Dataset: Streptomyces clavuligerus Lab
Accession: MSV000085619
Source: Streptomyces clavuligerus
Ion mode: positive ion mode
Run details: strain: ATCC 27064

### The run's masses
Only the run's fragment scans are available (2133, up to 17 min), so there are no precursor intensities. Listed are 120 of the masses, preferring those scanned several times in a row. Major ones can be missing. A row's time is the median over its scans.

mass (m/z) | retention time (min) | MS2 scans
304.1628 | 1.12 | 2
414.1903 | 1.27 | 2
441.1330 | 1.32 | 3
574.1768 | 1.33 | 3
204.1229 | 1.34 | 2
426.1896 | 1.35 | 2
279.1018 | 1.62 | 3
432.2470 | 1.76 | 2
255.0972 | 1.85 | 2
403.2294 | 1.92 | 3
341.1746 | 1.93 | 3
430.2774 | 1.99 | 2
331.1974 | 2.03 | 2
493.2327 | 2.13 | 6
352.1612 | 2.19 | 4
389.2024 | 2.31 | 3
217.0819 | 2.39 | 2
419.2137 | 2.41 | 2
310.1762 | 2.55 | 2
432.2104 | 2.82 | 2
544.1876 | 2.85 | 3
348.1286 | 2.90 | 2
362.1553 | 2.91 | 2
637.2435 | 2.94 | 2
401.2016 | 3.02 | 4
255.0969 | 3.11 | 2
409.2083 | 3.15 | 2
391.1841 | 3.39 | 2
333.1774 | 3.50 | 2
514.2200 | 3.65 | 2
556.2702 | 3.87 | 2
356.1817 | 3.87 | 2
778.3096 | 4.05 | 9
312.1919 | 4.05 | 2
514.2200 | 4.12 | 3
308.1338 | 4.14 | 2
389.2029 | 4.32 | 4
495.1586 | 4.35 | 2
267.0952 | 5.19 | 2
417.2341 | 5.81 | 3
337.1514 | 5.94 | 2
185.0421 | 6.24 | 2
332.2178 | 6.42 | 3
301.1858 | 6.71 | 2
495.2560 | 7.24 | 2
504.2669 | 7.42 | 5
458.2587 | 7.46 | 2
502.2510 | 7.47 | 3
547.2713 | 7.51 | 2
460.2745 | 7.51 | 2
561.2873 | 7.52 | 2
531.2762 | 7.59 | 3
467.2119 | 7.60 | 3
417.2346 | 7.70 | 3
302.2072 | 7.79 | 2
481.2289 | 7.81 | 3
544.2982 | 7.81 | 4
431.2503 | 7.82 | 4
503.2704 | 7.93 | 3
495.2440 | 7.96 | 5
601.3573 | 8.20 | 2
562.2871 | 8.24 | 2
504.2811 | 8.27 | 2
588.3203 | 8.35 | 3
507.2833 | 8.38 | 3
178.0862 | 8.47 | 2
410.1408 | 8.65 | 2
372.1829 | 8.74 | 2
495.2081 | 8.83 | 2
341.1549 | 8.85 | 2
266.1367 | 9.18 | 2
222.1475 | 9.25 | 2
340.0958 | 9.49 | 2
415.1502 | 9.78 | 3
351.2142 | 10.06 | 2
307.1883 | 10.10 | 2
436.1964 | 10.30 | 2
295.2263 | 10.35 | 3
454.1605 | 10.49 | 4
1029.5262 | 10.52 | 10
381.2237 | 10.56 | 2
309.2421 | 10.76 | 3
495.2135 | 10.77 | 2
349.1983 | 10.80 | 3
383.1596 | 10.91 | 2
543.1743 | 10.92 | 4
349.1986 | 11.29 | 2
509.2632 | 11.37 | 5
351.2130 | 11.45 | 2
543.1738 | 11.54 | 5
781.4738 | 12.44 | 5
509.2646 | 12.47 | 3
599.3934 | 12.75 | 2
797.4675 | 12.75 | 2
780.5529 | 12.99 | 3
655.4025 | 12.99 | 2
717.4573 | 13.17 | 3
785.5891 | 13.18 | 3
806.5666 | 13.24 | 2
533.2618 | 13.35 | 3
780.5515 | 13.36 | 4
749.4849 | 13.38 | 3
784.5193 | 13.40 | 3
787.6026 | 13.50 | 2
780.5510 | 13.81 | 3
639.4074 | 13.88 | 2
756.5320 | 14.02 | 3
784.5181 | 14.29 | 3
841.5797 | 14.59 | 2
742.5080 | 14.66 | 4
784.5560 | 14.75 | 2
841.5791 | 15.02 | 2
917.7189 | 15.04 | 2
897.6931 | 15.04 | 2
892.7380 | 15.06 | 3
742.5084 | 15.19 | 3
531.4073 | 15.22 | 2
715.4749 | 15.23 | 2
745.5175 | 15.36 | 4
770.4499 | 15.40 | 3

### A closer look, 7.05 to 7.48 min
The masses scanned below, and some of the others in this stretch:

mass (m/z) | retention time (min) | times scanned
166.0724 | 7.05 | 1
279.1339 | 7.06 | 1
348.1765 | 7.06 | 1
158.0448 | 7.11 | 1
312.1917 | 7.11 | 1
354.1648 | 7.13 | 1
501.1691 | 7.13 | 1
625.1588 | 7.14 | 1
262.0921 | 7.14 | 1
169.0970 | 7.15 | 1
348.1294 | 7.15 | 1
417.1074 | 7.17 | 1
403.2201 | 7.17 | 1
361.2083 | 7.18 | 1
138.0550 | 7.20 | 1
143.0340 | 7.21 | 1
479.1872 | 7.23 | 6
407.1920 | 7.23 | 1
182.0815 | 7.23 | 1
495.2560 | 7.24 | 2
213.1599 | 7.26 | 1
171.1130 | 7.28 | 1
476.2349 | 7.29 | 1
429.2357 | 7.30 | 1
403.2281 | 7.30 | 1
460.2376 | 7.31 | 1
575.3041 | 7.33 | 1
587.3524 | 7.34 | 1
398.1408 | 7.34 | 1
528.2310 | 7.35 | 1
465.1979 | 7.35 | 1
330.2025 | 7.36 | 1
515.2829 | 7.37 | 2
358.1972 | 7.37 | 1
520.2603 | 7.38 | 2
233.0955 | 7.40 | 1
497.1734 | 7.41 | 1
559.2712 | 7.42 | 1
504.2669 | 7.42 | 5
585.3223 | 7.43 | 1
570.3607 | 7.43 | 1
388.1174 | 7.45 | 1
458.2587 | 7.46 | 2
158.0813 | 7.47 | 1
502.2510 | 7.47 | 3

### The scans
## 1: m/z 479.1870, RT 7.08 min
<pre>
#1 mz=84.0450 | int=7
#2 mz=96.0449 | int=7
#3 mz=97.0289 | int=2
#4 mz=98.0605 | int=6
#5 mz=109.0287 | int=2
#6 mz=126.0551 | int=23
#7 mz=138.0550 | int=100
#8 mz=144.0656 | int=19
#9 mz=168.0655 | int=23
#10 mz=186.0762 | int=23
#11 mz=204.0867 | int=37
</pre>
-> [M+H-H2O]+ of C19H32N2O13; probably (NAG)(NAM)-None, CC(=O)NC1C(OC2C(CO)OC(O)C(NC(C)=O)C2OC(C)C(=O)O)OC(CO)C(O)C1O or a near isomer. Confidence 0.82. Class: Organooxygen compounds.
Peak assignments: 204.0867 C8H14NO5+ | 186.0762 C8H12NO4+ | 168.0655 C8H10NO3+ | 144.0656 C6H10NO3+ | 138.0550 C7H8NO2+ | 126.0551 C6H8NO2+ | 98.0605 C5H8NO+ | 96.0449 C5H6NO+ | 84.0450 C4H6NO+
Structure candidates, most likely first: (NAG)(NAM)-None, CC(=O)NC1C(OC2C(CO)OC(O)C(NC(C)=O)C2OC(C)C(=O)O)OC(CO)C(O)C1O as [M+H-H2O]+ 0.48 | (NAG)(anNAM)-None, CC(=O)NC1C(OC2C3COC(O3)C(NC(C)=O)C2OC(C)C(=O)O)OC(CO)C(O)C1O as [M+H]+ 0.07 | beta-MurNAc-(1->4)-GlcpNAc, CC(=O)NC1C(O)OC(CO)C(OC2OC(CO)C(O)C(OC(C)C(=O)O)C2NC(C)=O)C1O as [M+H-H2O]+ 0.07 | CC(=O)NC1C(OC(=O)C(C)OC2C(O)C(CO)OC(O)C2NC(C)=O)OC(CO)C(O)C1O as [M+H-H2O]+ 0.03 | other 0.35

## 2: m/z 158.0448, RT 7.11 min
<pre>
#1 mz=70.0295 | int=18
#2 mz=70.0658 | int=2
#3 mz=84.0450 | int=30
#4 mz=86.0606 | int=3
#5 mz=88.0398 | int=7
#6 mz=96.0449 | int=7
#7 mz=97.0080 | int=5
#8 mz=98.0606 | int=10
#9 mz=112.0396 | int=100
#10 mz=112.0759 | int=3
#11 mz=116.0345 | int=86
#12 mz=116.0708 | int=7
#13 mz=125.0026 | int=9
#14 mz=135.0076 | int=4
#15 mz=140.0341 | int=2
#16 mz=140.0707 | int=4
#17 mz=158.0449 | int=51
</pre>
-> The ion is C6H8NO4+. Confidence 0.99.
Peak assignments: 158.0449 C6H8NO4+ precursor | 116.0345 C4H6NO3+ | 112.0396 C5H6NO2+ | 96.0449 C5H6NO+ | 88.0398 C3H6NO2+ | 84.0450 C4H6NO+ | 70.0295 C3H4NO+
Structure candidates, most likely first: 3-hydroxy-2-(2-oxopropanoylamino)propanoic acid, CC(=O)C(=O)NC(CO)C(=O)O as [M+H-H2O]+ 0.08 | 2-(ethynylamino)butanedioic acid, C#CNC(CC(=O)O)C(=O)O as [M+H]+ 0.08 | Clavam-2-carboxylate, O=C(O)C1CN2C(=O)CC2O1 as [M+H]+ 0.04 | other 0.80

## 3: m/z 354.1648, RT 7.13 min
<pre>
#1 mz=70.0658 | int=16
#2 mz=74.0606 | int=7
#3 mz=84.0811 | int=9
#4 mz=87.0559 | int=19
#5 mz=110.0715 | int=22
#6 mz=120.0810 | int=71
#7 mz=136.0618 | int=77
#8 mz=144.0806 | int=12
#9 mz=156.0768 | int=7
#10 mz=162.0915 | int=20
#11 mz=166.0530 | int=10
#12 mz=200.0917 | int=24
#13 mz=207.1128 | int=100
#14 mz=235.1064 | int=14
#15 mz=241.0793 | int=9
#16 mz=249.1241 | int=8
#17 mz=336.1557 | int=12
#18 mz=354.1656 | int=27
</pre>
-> Likely formula C16H23N3O6 ([M+H]+, ion C16H24N3O6+). Confidence 0.94.
Peak assignments: 354.1656 C16H24N3O6+ precursor | 336.1557 C16H22N3O5+ | 249.1241 C13H17N2O3+ | 207.1128 C11H15N2O2+ | 200.0917 C9H14NO4+ | 166.0530 C11H6N2+• | 162.0915 C10H12NO+ | 156.0768 C6H10N3O2+ | 144.0806 C10H10N+ | 120.0810 C8H10N+ | 110.0715 C5H8N3+ | 87.0559 C3H7N2O+ | 84.0811 C5H10N+ | 74.0606 C3H8NO+ | 70.0658 C4H8N+
Structure candidates for C16H23N3O6 [M+H]+, most likely first: Ser-Phe-Thr, CC(O)C(NC(=O)C(Cc1ccccc1)NC(=O)C(N)CO)C(=O)O 0.53 | Phe-Ser-Thr, CC(O)C(NC(=O)C(CO)NC(=O)C(N)Cc1ccccc1)C(=O)O 0.04 | other 0.43

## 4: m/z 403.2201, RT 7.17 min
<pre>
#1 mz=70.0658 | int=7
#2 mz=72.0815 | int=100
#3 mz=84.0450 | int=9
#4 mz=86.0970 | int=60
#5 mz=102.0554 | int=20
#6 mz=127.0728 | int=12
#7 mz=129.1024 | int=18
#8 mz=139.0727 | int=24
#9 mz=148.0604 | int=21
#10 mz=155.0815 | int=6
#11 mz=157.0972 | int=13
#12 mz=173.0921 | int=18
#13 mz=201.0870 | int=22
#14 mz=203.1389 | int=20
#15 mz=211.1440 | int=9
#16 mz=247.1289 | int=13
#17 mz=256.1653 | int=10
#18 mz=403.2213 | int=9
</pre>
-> Best ion formula, uncertain: C17H31N4O7+. Confidence 0.53.
Peak assignments: 403.2213 C17H31N4O7+ precursor | 256.1653 C12H22N3O3+ | 247.1289 C10H19N2O5+ | 211.1440 C11H19N2O2+ | 203.1389 C9H19N2O3+ | 201.0870 C8H13N2O4+ | 173.0921 C7H13N2O3+ | 157.0972 C7H13N2O2+ | 155.0815 C7H11N2O2+ | 148.0604 C5H10NO4+ | 129.1024 C6H13N2O+ | 102.0554 C4H8NO2+ | 86.0970 C5H12N+ | 84.0450 C4H6NO+ | 72.0815 C4H10N+ | 70.0658 C4H8N+

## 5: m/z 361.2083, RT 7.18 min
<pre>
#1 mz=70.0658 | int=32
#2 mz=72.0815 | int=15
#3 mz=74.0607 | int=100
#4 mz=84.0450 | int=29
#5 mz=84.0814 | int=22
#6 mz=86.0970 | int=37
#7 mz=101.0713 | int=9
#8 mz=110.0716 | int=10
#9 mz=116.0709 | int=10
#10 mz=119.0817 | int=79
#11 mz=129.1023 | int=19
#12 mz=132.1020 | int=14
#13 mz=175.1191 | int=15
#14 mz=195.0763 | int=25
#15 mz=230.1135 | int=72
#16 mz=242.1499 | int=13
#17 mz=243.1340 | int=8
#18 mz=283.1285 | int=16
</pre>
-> Likely formula C15H28N4O6 ([M+H]+, ion C15H29N4O6+). Confidence 0.97.
Peak assignments: 283.1285 C13H19N2O5+ | 243.1340 C11H19N2O4+ | 242.1499 C11H20N3O3+ | 230.1135 C9H16N3O4+ | 195.0763 C9H11N2O3+ | 175.1191 C6H15N4O2+ | 132.1020 C6H14NO2+ | 129.1023 C6H13N2O+ | 119.0817 C4H11N2O2+ | 116.0709 C5H10NO2+ | 110.0716 C5H8N3+ | 101.0713 C4H9N2O+ | 86.0970 C5H12N+ | 84.0814 C5H10N+ | 84.0450 C4H6NO+ | 74.0607 C3H8NO+ | 72.0815 C4H10N+ | 70.0658 C4H8N+
Structure candidates for C15H28N4O6 [M+H]+, most likely first: Thr-Gln-Leu, CC(C)CC(NC(=O)C(CCC(N)=O)NC(=O)C(N)C(C)O)C(=O)O 0.17 | Thr-Gln-Ile, CCC(C)C(NC(=O)C(CCC(N)=O)NC(=O)C(N)C(C)O)C(=O)O 0.09 | other 0.74

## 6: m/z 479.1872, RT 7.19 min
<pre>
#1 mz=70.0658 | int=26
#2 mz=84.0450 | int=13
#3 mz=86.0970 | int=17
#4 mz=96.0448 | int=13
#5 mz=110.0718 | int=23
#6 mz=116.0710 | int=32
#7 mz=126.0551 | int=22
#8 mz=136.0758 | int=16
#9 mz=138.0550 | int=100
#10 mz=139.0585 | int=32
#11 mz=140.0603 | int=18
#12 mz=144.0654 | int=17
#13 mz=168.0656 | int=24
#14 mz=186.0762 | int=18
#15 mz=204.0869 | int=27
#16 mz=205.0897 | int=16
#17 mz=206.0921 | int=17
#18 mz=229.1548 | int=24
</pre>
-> [M+H-H2O]+ of C19H32N2O13; probably (NAG)(NAM)-None, CC(=O)NC1C(OC2C(CO)OC(O)C(NC(C)=O)C2OC(C)C(=O)O)OC(CO)C(O)C1O or a near isomer. Confidence 0.74. Class: Organooxygen compounds.
Peak assignments: 229.1548 C11H21N2O3+ | 205.0897 C15H11N+• | 204.0869 C8H14NO5+ | 186.0762 C8H12NO4+ | 168.0656 C8H10NO3+ | 144.0654 C6H10NO3+ | 138.0550 C7H8NO2+ | 136.0758 C8H10NO+ | 126.0551 C6H8NO2+ | 116.0710 C5H10NO2+ | 96.0448 C5H6NO+ | 86.0970 C5H12N+ | 84.0450 C4H6NO+ | 70.0658 C4H8N+
Structure candidates, most likely first: (NAG)(NAM)-None, CC(=O)NC1C(OC2C(CO)OC(O)C(NC(C)=O)C2OC(C)C(=O)O)OC(CO)C(O)C1O as [M+H-H2O]+ 0.13 | (NAG)(anNAM)-None, CC(=O)NC1C(OC2C3COC(O3)C(NC(C)=O)C2OC(C)C(=O)O)OC(CO)C(O)C1O as [M+H]+ 0.04 | other 0.83

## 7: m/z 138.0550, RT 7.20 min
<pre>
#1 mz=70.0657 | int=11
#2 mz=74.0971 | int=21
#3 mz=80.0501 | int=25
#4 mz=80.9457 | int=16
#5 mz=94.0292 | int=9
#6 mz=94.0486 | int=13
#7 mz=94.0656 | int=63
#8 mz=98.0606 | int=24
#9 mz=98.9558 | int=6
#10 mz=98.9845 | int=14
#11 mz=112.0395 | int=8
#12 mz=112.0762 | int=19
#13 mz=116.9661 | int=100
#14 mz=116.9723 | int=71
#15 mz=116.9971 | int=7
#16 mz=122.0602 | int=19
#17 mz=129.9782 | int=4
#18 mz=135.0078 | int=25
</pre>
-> The ion is C7H8NO2+. Possibly formed in the source. Some main peaks are unassigned, so the spectrum may be mixed.

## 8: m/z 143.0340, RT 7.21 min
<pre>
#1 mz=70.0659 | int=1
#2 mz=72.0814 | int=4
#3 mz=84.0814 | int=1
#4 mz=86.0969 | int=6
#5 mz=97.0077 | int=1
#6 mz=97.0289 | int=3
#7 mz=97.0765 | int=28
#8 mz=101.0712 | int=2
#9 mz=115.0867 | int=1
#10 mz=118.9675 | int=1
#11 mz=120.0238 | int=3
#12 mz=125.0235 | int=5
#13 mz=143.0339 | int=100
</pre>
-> Precursor loses H2O to 125.0235. By mass alone: 125.0235 C6H5O3+, 97.0289 C5H5O2+.

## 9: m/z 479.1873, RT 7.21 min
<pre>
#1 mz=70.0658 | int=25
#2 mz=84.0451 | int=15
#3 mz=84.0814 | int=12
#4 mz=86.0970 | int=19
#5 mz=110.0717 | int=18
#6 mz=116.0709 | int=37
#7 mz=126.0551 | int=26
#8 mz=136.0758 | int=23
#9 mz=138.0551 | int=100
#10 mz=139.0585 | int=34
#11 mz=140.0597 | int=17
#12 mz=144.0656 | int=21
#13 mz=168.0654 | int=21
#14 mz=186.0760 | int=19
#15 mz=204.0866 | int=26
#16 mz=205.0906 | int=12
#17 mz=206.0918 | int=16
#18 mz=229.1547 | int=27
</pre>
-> Likely formula C19H30N2O12 ([M+H]+, ion C19H31N2O12+). Confidence 0.80.
Peak assignments: 229.1547 C11H21N2O3+ | 204.0866 C8H14NO5+ | 186.0760 C8H12NO4+ | 168.0654 C8H10NO3+ | 144.0656 C6H10NO3+ | 138.0551 C7H8NO2+ | 136.0758 C8H10NO+ | 126.0551 C6H8NO2+ | 116.0709 C5H10NO2+ | 86.0970 C5H12N+ | 84.0814 C5H10N+ | 84.0451 C4H6NO+ | 70.0658 C4H8N+

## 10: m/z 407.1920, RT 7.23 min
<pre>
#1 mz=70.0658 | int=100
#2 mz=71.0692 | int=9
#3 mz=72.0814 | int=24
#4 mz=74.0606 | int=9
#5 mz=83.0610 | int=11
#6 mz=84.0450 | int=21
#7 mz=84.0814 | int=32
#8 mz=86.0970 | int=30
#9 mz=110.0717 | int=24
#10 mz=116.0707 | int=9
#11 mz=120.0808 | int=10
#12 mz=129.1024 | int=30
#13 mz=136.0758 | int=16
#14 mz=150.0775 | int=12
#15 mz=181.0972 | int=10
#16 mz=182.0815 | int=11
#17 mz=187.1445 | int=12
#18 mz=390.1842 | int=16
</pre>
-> Best ion formula, uncertain: C19H27N4O6+. Confidence 0.53.
Peak assignments: 187.1445 C9H19N2O2+ | 182.0815 C9H12NO3+ | 181.0972 C9H13N2O2+ | 136.0758 C8H10NO+ | 129.1024 C6H13N2O+ | 120.0808 C8H10N+ | 116.0707 C5H10NO2+ | 110.0717 C5H8N3+ | 86.0970 C5H12N+ | 84.0814 C5H10N+ | 84.0450 C4H6NO+ | 83.0610 C4H7N2+ | 74.0606 C3H8NO+ | 72.0814 C4H10N+ | 70.0658 C4H8N+

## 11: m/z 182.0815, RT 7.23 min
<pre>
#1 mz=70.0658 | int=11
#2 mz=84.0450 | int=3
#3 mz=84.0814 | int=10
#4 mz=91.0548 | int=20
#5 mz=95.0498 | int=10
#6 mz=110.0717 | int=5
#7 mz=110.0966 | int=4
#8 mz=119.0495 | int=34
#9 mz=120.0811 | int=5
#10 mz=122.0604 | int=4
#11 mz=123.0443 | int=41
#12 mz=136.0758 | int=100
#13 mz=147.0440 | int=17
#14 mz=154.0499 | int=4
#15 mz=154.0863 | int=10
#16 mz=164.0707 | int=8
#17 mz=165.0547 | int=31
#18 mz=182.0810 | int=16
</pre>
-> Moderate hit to Tyrosine, NC(Cc1ccc(O)cc1)C(=O)O; C9H11NO3 as [M+H]+. The formula is firmer than the structure. Compound class: Organic acids and derivatives > Carboxylic acids and derivatives.
Peak assignments: 182.0810 C9H12NO3+ precursor | 165.0547 C9H9O3+ | 147.0440 C9H7O2+ | 136.0758 C8H10NO+ | 123.0443 C7H7O2+ | 119.0495 C8H7O+ | 95.0498 C6H7O+ | 91.0548 C7H7+

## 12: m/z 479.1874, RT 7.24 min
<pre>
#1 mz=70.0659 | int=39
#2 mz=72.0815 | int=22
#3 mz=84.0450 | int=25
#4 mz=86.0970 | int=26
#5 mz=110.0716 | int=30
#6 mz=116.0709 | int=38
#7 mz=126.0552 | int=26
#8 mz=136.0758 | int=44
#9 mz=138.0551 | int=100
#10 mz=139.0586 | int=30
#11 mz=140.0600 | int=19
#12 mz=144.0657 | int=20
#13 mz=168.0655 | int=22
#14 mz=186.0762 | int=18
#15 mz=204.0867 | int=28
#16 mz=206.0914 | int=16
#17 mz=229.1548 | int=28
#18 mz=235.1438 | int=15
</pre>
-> Likely formula C19H30N2O12 ([M+H]+, ion C19H31N2O12+). Confidence 0.79.
Peak assignments: 235.1438 C13H19N2O2+ | 229.1548 C11H21N2O3+ | 204.0867 C8H14NO5+ | 186.0762 C8H12NO4+ | 168.0655 C8H10NO3+ | 144.0657 C6H10NO3+ | 138.0551 C7H8NO2+ | 136.0758 C8H10NO+ | 126.0552 C6H8NO2+ | 116.0709 C5H10NO2+ | 86.0970 C5H12N+ | 84.0450 C4H6NO+ | 72.0815 C4H10N+ | 70.0659 C4H8N+

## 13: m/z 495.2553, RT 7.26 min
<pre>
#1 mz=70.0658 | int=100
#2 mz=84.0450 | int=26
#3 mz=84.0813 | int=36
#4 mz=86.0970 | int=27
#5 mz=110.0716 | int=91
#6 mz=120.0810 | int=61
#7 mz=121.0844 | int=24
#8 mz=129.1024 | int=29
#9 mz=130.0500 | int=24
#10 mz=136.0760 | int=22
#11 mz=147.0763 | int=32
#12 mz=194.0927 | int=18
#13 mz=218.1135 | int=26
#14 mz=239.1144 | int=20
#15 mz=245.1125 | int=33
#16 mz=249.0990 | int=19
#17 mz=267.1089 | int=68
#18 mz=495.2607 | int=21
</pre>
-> Likely formula C22H34N6O7 ([M+H]+, ion C22H35N6O7+). Confidence 0.97. Class: Polypeptides.
Peak assignments: 495.2607 C22H35N6O7+ precursor | 267.1089 C11H15N4O4+ | 249.0990 C11H13N4O3+ | 245.1125 C8H15N5O4+• | 239.1144 C10H15N4O3+ | 218.1135 C8H16N3O4+ | 194.0927 C9H12N3O2+ | 147.0763 C5H11N2O3+ | 136.0760 C8H10NO+ | 130.0500 C5H8NO3+ | 129.1024 C6H13N2O+ | 120.0810 C8H10N+ | 110.0716 C5H8N3+ | 86.0970 C5H12N+ | 84.0813 C5H10N+ | 84.0450 C4H6NO+ | 70.0658 C4H8N+

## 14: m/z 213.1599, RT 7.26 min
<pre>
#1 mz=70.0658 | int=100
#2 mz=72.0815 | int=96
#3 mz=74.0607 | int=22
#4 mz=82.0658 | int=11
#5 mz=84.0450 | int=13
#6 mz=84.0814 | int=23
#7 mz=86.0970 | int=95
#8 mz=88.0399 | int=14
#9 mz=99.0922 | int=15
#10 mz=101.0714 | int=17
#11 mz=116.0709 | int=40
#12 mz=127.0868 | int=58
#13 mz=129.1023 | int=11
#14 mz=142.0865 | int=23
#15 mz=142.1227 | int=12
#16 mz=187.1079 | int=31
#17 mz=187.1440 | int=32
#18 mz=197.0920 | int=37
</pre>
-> Best ion formula, uncertain: C11H21N2O2+. Confidence 0.83.
Peak assignments: 187.1440 C9H19N2O2+ | 142.1227 C8H16NO+ | 142.0865 C7H12NO2+ | 129.1023 C6H13N2O+ | 127.0868 C6H11N2O+ | 116.0709 C5H10NO2+ | 101.0714 C4H9N2O+ | 99.0922 C5H11N2+ | 88.0399 C3H6NO2+ | 86.0970 C5H12N+ | 84.0814 C5H10N+ | 84.0450 C4H6NO+ | 82.0658 C5H8N+ | 74.0607 C3H8NO+ | 72.0815 C4H10N+ | 70.0658 C4H8N+

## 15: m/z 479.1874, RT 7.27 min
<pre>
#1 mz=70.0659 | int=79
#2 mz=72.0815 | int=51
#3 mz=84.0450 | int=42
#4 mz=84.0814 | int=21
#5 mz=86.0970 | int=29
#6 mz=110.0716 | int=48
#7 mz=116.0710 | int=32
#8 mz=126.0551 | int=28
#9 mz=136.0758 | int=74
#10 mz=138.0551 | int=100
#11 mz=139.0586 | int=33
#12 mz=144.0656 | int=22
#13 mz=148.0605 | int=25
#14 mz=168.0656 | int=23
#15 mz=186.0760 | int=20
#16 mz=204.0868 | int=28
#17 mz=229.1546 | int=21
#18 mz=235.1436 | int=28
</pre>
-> Best ion formula, uncertain: C19H31N2O12+. Confidence 0.60.
Peak assignments: 235.1436 C13H19N2O2+ | 229.1546 C11H21N2O3+ | 204.0868 C8H14NO5+ | 186.0760 C8H12NO4+ | 168.0656 C8H10NO3+ | 148.0605 C5H10NO4+ | 144.0656 C6H10NO3+ | 138.0551 C7H8NO2+ | 136.0758 C8H10NO+ | 126.0551 C6H8NO2+ | 116.0710 C5H10NO2+ | 86.0970 C5H12N+ | 84.0814 C5H10N+ | 84.0450 C4H6NO+ | 72.0815 C4H10N+ | 70.0659 C4H8N+

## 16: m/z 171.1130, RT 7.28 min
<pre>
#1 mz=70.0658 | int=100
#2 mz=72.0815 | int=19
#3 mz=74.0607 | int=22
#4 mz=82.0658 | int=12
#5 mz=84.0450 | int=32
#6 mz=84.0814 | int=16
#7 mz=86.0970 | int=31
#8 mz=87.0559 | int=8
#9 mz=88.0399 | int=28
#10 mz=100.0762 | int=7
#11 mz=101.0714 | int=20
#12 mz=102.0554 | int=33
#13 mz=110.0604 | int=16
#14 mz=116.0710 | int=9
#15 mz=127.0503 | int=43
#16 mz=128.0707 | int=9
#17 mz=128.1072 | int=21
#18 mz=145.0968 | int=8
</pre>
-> The ion is C8H15N2O2+. Confidence 0.99.
Peak assignments: 145.0968 C6H13N2O2+ | 128.1072 C7H14NO+ | 128.0707 C6H10NO2+ | 127.0503 C5H7N2O2+ | 116.0710 C5H10NO2+ | 110.0604 C6H8NO+ | 102.0554 C4H8NO2+ | 101.0714 C4H9N2O+ | 100.0762 C5H10NO+ | 88.0399 C3H6NO2+ | 87.0559 C3H7N2O+ | 86.0970 C5H12N+ | 84.0814 C5H10N+ | 84.0450 C4H6NO+ | 82.0658 C5H8N+ | 74.0607 C3H8NO+ | 72.0815 C4H10N+ | 70.0658 C4H8N+

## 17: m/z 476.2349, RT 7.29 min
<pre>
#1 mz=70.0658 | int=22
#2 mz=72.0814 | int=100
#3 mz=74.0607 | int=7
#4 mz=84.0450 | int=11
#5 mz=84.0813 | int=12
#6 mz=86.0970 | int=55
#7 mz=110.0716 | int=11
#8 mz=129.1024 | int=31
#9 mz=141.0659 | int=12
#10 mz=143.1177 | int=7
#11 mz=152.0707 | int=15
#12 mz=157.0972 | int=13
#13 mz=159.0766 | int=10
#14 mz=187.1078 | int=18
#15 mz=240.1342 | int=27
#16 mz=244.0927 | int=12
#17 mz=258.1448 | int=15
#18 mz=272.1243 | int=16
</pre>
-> By mass alone: 159.0766 C6H11N2O3+, 157.0972 C7H13N2O2+, 152.0707 C8H10NO2+, 143.1177 C7H15N2O+, 141.0659 C6H9N2O2+, 129.1024 C6H13N2O+, 110.0716 C5H8N3+, 86.0970 C5H12N+, 84.0813 C5H10N+, 84.0450 C4H6NO+.

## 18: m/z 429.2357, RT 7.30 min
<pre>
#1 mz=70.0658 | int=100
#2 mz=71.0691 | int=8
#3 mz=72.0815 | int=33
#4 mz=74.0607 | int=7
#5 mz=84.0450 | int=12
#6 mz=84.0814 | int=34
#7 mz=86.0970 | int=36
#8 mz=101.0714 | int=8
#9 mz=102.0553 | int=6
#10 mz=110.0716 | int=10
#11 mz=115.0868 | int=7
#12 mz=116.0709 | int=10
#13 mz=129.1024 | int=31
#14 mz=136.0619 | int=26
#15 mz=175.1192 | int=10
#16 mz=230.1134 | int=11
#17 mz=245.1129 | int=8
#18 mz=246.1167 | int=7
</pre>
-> By mass alone: 136.0619 C5H6N5+, 129.1024 C6H13N2O+, 116.0709 C5H10NO2+, 115.0868 C5H11N2O+, 110.0716 C5H8N3+, 102.0553 C4H8NO2+, 101.0714 C4H9N2O+, 86.0970 C5H12N+, 84.0814 C5H10N+, 84.0450 C4H6NO+.

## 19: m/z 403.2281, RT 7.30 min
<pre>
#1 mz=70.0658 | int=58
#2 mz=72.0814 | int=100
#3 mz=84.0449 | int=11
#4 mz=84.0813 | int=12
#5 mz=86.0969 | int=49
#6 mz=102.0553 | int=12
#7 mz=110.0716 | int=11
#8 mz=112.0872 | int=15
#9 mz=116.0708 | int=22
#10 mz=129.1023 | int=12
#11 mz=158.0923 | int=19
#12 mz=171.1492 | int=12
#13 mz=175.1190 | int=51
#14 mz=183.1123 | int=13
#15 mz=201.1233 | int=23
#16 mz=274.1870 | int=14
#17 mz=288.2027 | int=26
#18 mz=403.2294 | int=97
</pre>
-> Precursor loses C5H7NO3 to 274.1870. By mass alone: 171.1492 C9H19N2O+, 158.0923 C6H12N3O2+, 129.1023 C6H13N2O+, 116.0708 C5H10NO2+, 112.0872 C5H10N3+, 110.0716 C5H8N3+, 102.0553 C4H8NO2+, 86.0969 C5H12N+, 84.0813 C5H10N+, 84.0449 C4H6NO+, 72.0814 C4H10N+.

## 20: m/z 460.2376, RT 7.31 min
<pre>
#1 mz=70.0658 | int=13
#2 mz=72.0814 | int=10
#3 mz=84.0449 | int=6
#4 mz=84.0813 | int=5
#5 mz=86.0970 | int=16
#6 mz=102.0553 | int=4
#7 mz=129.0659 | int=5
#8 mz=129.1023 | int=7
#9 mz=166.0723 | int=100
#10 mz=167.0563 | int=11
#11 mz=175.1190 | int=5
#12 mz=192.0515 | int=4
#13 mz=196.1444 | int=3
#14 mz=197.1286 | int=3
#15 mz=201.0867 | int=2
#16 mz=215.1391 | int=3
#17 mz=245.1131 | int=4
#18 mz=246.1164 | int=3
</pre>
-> Formula candidates: C23H34N5O3S+ 0.15. By mass alone: 167.0563 C6H7N4O2+, 166.0723 C6H8N5O+, 129.1023 C6H13N2O+, 129.0659 C5H9N2O2+, 86.0970 C5H12N+, 84.0813 C5H10N+, 84.0449 C4H6NO+.

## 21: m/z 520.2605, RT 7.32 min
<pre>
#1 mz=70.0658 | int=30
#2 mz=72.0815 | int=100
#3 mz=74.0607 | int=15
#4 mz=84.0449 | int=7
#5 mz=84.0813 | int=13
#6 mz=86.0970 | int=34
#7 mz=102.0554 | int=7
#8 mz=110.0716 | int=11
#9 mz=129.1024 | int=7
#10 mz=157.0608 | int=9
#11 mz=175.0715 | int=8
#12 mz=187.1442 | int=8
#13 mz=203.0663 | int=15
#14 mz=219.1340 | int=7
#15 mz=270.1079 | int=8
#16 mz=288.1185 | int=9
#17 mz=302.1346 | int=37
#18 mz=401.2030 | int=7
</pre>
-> Best ion formula, uncertain: C21H38N5O10+. This ion alone may not settle the call. Confidence 0.65.
Peak assignments: 401.2030 C17H29N4O7+ | 302.1346 C12H20N3O6+ | 219.1340 C9H19N2O4+ | 203.0663 C7H11N2O5+ | 187.1442 C9H19N2O2+ | 175.0715 C6H11N2O4+ | 157.0608 C6H9N2O3+ | 129.1024 C6H13N2O+ | 110.0716 C5H8N3+ | 102.0554 C4H8NO2+ | 86.0970 C5H12N+ | 84.0813 C5H10N+ | 84.0449 C4H6NO+ | 74.0607 C3H8NO+ | 72.0815 C4H10N+ | 70.0658 C4H8N+

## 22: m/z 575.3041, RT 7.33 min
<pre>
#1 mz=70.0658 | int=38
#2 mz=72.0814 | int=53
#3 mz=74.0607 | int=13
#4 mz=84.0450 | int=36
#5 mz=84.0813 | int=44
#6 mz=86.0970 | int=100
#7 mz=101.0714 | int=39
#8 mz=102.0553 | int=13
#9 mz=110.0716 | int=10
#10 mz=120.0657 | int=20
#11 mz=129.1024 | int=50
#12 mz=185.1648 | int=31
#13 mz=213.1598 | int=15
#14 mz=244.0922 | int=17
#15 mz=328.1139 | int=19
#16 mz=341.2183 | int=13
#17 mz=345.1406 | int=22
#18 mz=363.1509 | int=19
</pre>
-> By mass alone: 129.1024 C6H13N2O+, 120.0657 C4H10NO3+, 110.0716 C5H8N3+, 102.0553 C4H8NO2+, 101.0714 C4H9N2O+, 86.0970 C5H12N+, 84.0813 C5H10N+, 84.0450 C4H6NO+, 74.0607 C3H8NO+.

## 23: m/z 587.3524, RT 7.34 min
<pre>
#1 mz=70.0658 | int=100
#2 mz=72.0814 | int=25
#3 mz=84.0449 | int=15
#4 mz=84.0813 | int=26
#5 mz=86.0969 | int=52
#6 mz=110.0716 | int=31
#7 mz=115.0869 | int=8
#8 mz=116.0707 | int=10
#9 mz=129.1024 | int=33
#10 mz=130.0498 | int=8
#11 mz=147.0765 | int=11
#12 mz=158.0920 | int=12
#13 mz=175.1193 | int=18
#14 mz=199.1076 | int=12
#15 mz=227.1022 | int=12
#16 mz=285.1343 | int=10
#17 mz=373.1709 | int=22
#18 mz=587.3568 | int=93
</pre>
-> By mass alone: 147.0765 C5H11N2O3+, 130.0498 C5H8NO3+, 129.1024 C6H13N2O+, 116.0707 C5H10NO2+, 115.0869 C5H11N2O+, 110.0716 C5H8N3+, 86.0969 C5H12N+, 84.0813 C5H10N+, 84.0449 C4H6NO+.

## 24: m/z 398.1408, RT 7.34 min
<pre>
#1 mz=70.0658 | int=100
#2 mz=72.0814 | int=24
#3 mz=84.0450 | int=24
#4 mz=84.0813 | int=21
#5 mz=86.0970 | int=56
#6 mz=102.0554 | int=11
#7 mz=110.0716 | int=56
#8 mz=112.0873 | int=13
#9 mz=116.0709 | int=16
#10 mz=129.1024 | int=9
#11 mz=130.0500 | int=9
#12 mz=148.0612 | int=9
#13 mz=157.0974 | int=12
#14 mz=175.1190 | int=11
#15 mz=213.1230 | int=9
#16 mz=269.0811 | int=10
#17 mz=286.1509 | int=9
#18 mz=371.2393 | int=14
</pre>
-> By mass alone: 157.0974 C7H13N2O2+, 148.0612 C5H10NO4+, 130.0500 C5H8NO3+, 129.1024 C6H13N2O+, 116.0709 C5H10NO2+, 112.0873 C5H10N3+, 110.0716 C5H8N3+, 102.0554 C4H8NO2+, 86.0970 C5H12N+, 84.0813 C5H10N+, 84.0450 C4H6NO+, 72.0814 C4H10N+.

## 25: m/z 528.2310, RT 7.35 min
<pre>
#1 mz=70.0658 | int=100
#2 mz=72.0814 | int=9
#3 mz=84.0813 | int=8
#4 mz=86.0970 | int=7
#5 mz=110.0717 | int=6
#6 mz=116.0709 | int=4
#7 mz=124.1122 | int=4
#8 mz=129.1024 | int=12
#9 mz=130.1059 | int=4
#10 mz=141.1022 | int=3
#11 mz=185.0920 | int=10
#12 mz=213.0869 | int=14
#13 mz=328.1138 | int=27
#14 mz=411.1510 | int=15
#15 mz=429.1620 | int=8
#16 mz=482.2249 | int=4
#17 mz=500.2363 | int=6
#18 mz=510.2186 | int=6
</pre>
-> Likely formula C22H33N5O10 ([M+H]+, ion C22H34N5O10+). Confidence 0.88.
Peak assignments: 500.2363 C21H34N5O9+ | 429.1620 C17H25N4O9+ | 411.1510 C17H23N4O8+ | 328.1138 C13H18N3O7+ | 213.0869 C9H13N2O4+ | 185.0920 C8H13N2O3+ | 129.1024 C6H13N2O+ | 124.1122 C8H14N+ | 110.0717 C5H8N3+ | 86.0970 C5H12N+ | 84.0813 C5H10N+ | 72.0814 C4H10N+ | 70.0658 C4H8N+

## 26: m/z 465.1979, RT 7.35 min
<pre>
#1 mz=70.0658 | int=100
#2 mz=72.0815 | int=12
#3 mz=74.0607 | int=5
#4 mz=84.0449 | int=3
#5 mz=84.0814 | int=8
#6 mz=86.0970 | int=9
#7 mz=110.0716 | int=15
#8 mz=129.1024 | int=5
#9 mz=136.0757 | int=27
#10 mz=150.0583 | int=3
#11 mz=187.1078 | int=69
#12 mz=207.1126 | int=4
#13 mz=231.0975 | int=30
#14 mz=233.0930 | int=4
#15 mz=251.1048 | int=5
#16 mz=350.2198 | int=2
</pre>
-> Best ion formula, uncertain: C21H29N4O8+. The call may need more than this one scan. Confidence 0.64.
Peak assignments: 231.0975 C9H15N2O5+ | 207.1126 C11H15N2O2+ | 187.1078 C8H15N2O3+ | 136.0757 C8H10NO+ | 129.1024 C6H13N2O+ | 110.0716 C5H8N3+ | 86.0970 C5H12N+ | 84.0814 C5H10N+ | 74.0607 C3H8NO+ | 72.0815 C4H10N+ | 70.0658 C4H8N+

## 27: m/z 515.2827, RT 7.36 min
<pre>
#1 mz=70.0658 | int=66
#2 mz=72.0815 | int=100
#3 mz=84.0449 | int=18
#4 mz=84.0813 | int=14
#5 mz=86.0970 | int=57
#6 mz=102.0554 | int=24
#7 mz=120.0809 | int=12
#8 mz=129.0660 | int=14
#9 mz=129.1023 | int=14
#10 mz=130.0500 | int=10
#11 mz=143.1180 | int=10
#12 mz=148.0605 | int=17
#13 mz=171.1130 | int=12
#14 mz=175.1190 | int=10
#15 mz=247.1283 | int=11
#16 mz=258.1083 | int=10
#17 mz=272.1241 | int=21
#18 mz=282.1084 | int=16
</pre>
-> By mass alone: 171.1130 C8H15N2O2+, 148.0605 C5H10NO4+, 143.1180 C7H15N2O+, 130.0500 C5H8NO3+, 129.1023 C6H13N2O+, 129.0660 C5H9N2O2+, 120.0809 C8H10N+, 102.0554 C4H8NO2+, 86.0970 C5H12N+, 84.0813 C5H10N+, 84.0449 C4H6NO+.

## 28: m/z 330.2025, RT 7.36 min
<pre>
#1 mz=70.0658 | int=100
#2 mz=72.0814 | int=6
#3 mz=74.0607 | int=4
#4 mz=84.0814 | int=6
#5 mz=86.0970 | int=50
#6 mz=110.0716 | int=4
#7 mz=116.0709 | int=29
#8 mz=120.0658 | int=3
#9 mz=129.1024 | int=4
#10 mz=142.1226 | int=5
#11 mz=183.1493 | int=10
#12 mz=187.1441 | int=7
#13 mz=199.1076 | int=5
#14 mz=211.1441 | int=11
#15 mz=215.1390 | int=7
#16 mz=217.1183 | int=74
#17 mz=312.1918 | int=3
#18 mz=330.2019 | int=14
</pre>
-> [M+H]+ of C15H27N3O5; a weak lead is Ile-Pro-Thr, CCC(C)C(N)C(=O)N1CCCC1C(=O)NC(C(=O)O)C(C)O or something close to it. Confidence 0.61. Class: Carboxylic acids and derivatives.
Peak assignments: 330.2019 C15H28N3O5+ precursor | 217.1183 C9H17N2O4+ | 215.1390 C10H19N2O3+ | 211.1441 C11H19N2O2+ | 199.1076 C9H15N2O3+ | 187.1441 C9H19N2O2+ | 183.1493 C10H19N2O+ | 142.1226 C8H16NO+ | 116.0709 C5H10NO2+ | 86.0970 C5H12N+ | 84.0814 C5H10N+ | 74.0607 C3H8NO+ | 72.0814 C4H10N+ | 70.0658 C4H8N+

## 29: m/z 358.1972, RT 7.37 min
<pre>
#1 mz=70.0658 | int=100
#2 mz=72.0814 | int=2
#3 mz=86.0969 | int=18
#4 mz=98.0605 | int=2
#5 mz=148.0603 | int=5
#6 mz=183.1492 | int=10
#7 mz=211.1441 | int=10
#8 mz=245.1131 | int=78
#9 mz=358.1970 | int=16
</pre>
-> [M+H]+ of C16H27N3O6; a weak lead is Ile-Pro-Glu, CCC(C)C(N)C(=O)N1CCCC1C(=O)NC(CCC(=O)O)C(=O)O or something close to it. Confidence 0.53.
Peak assignments: 358.1970 C16H28N3O6+ precursor | 245.1131 C10H17N2O5+ | 211.1441 C11H19N2O2+ | 183.1492 C10H19N2O+ | 148.0603 C5H10NO4+ | 86.0969 C5H12N+ | 70.0658 C4H8N+
Structure candidates for C16H27N3O6 [M+H]+, most likely first: Ile-Pro-Glu, CCC(C)C(N)C(=O)N1CCCC1C(=O)NC(CCC(=O)O)C(=O)O 0.13 | Leu-Pro-Glu, CC(C)CC(N)C(=O)N1CCCC1C(=O)NC(CCC(=O)O)C(=O)O 0.10 | other 0.77

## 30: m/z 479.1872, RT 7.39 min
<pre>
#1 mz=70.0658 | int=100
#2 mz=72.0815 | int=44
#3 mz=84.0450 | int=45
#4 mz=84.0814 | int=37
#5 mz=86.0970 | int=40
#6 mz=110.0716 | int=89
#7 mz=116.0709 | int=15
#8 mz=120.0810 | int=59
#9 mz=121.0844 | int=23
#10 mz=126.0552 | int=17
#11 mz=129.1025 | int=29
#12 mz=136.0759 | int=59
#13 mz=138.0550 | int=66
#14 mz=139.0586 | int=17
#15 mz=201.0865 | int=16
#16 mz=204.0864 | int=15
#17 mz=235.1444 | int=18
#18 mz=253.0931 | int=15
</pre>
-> Best ion formula, uncertain: C19H31N2O12+. Confidence 0.60.
Peak assignments: 253.0931 C9H17O8+ | 235.1444 C13H19N2O2+ | 204.0864 C8H14NO5+ | 201.0865 C8H13N2O4+ | 138.0550 C7H8NO2+ | 136.0759 C8H10NO+ | 129.1025 C6H13N2O+ | 126.0552 C6H8NO2+ | 120.0810 C8H10N+ | 116.0709 C5H10NO2+ | 86.0970 C5H12N+ | 84.0814 C5H10N+ | 84.0450 C4H6NO+ | 72.0815 C4H10N+ | 70.0658 C4H8N+

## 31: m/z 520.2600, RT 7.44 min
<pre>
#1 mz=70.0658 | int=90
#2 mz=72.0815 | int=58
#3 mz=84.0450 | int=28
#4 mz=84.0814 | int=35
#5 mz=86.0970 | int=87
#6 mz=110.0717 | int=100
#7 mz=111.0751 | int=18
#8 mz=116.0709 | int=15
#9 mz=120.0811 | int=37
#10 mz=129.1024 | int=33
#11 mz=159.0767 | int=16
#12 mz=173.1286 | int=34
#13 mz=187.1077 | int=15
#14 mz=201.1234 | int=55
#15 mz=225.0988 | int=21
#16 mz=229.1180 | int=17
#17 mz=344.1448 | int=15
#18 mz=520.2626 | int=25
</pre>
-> Best ion formula, uncertain: C21H38N5O10+. This ion alone may not settle the call. Confidence 0.60.
Peak assignments: 520.2626 C21H38N5O10+ precursor | 229.1180 C10H17N2O4+ | 225.0988 C9H13N4O3+ | 201.1234 C9H17N2O3+ | 187.1077 C8H15N2O3+ | 173.1286 C8H17N2O2+ | 159.0767 C6H11N2O3+ | 129.1024 C6H13N2O+ | 120.0811 C8H10N+ | 116.0709 C5H10NO2+ | 110.0717 C5H8N3+ | 86.0970 C5H12N+ | 84.0814 C5H10N+ | 84.0450 C4H6NO+ | 72.0815 C4H10N+ | 70.0658 C4H8N+

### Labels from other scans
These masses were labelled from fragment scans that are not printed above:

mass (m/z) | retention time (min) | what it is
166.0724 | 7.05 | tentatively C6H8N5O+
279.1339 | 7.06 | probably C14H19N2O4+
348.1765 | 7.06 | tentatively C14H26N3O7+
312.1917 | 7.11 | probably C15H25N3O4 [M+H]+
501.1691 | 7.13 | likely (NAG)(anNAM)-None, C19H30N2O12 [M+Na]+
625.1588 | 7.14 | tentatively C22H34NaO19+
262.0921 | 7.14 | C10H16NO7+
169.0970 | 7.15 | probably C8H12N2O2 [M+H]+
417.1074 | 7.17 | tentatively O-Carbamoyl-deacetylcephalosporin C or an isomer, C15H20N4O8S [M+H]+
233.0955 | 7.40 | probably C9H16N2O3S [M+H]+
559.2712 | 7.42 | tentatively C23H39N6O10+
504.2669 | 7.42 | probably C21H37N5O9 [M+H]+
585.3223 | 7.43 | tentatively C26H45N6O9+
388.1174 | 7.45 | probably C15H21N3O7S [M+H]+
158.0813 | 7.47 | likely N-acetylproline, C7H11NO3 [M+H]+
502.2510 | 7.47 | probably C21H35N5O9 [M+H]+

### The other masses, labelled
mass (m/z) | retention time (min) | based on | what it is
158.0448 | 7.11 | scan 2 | C6H8NO4+
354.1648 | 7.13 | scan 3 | probably C16H23N3O6 [M+H]+
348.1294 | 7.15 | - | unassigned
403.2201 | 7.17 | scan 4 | tentatively C17H31N4O7+
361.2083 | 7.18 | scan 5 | probably C15H28N4O6 [M+H]+
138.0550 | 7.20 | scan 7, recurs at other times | probably C7H8NO2+ (the spectrum may be mixed) (perhaps background, or a peak's tail)
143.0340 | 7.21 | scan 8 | unassigned
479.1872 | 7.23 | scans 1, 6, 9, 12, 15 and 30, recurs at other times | likely (NAG)(NAM)-None or an isomer, C19H32N2O13 [M+H-H2O]+ (perhaps background, or a peak's tail)
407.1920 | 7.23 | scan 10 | tentatively C19H27N4O6+
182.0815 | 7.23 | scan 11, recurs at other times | tentatively Tyrosine or an isomer, C9H11NO3 [M+H]+ (perhaps background, or a peak's tail)
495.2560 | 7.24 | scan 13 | probably C22H34N6O7 [M+H]+
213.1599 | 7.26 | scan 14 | tentatively C11H21N2O2+
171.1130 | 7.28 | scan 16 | C8H15N2O2+
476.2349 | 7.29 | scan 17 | unassigned
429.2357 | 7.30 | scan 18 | unassigned
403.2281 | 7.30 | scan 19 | unassigned
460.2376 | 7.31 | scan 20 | unassigned
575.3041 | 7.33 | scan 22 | unassigned
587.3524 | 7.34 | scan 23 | unassigned
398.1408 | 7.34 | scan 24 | unassigned
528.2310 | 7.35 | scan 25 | probably C22H33N5O10 [M+H]+
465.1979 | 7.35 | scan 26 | tentatively C21H29N4O8+
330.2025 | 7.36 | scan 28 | tentatively Ile-Pro-Thr or an isomer, C15H27N3O5 [M+H]+
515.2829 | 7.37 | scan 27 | unassigned
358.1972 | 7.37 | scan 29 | tentatively Ile-Pro-Glu or an isomer, C16H27N3O6 [M+H]+
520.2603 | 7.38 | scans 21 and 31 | tentatively C21H38N5O10+
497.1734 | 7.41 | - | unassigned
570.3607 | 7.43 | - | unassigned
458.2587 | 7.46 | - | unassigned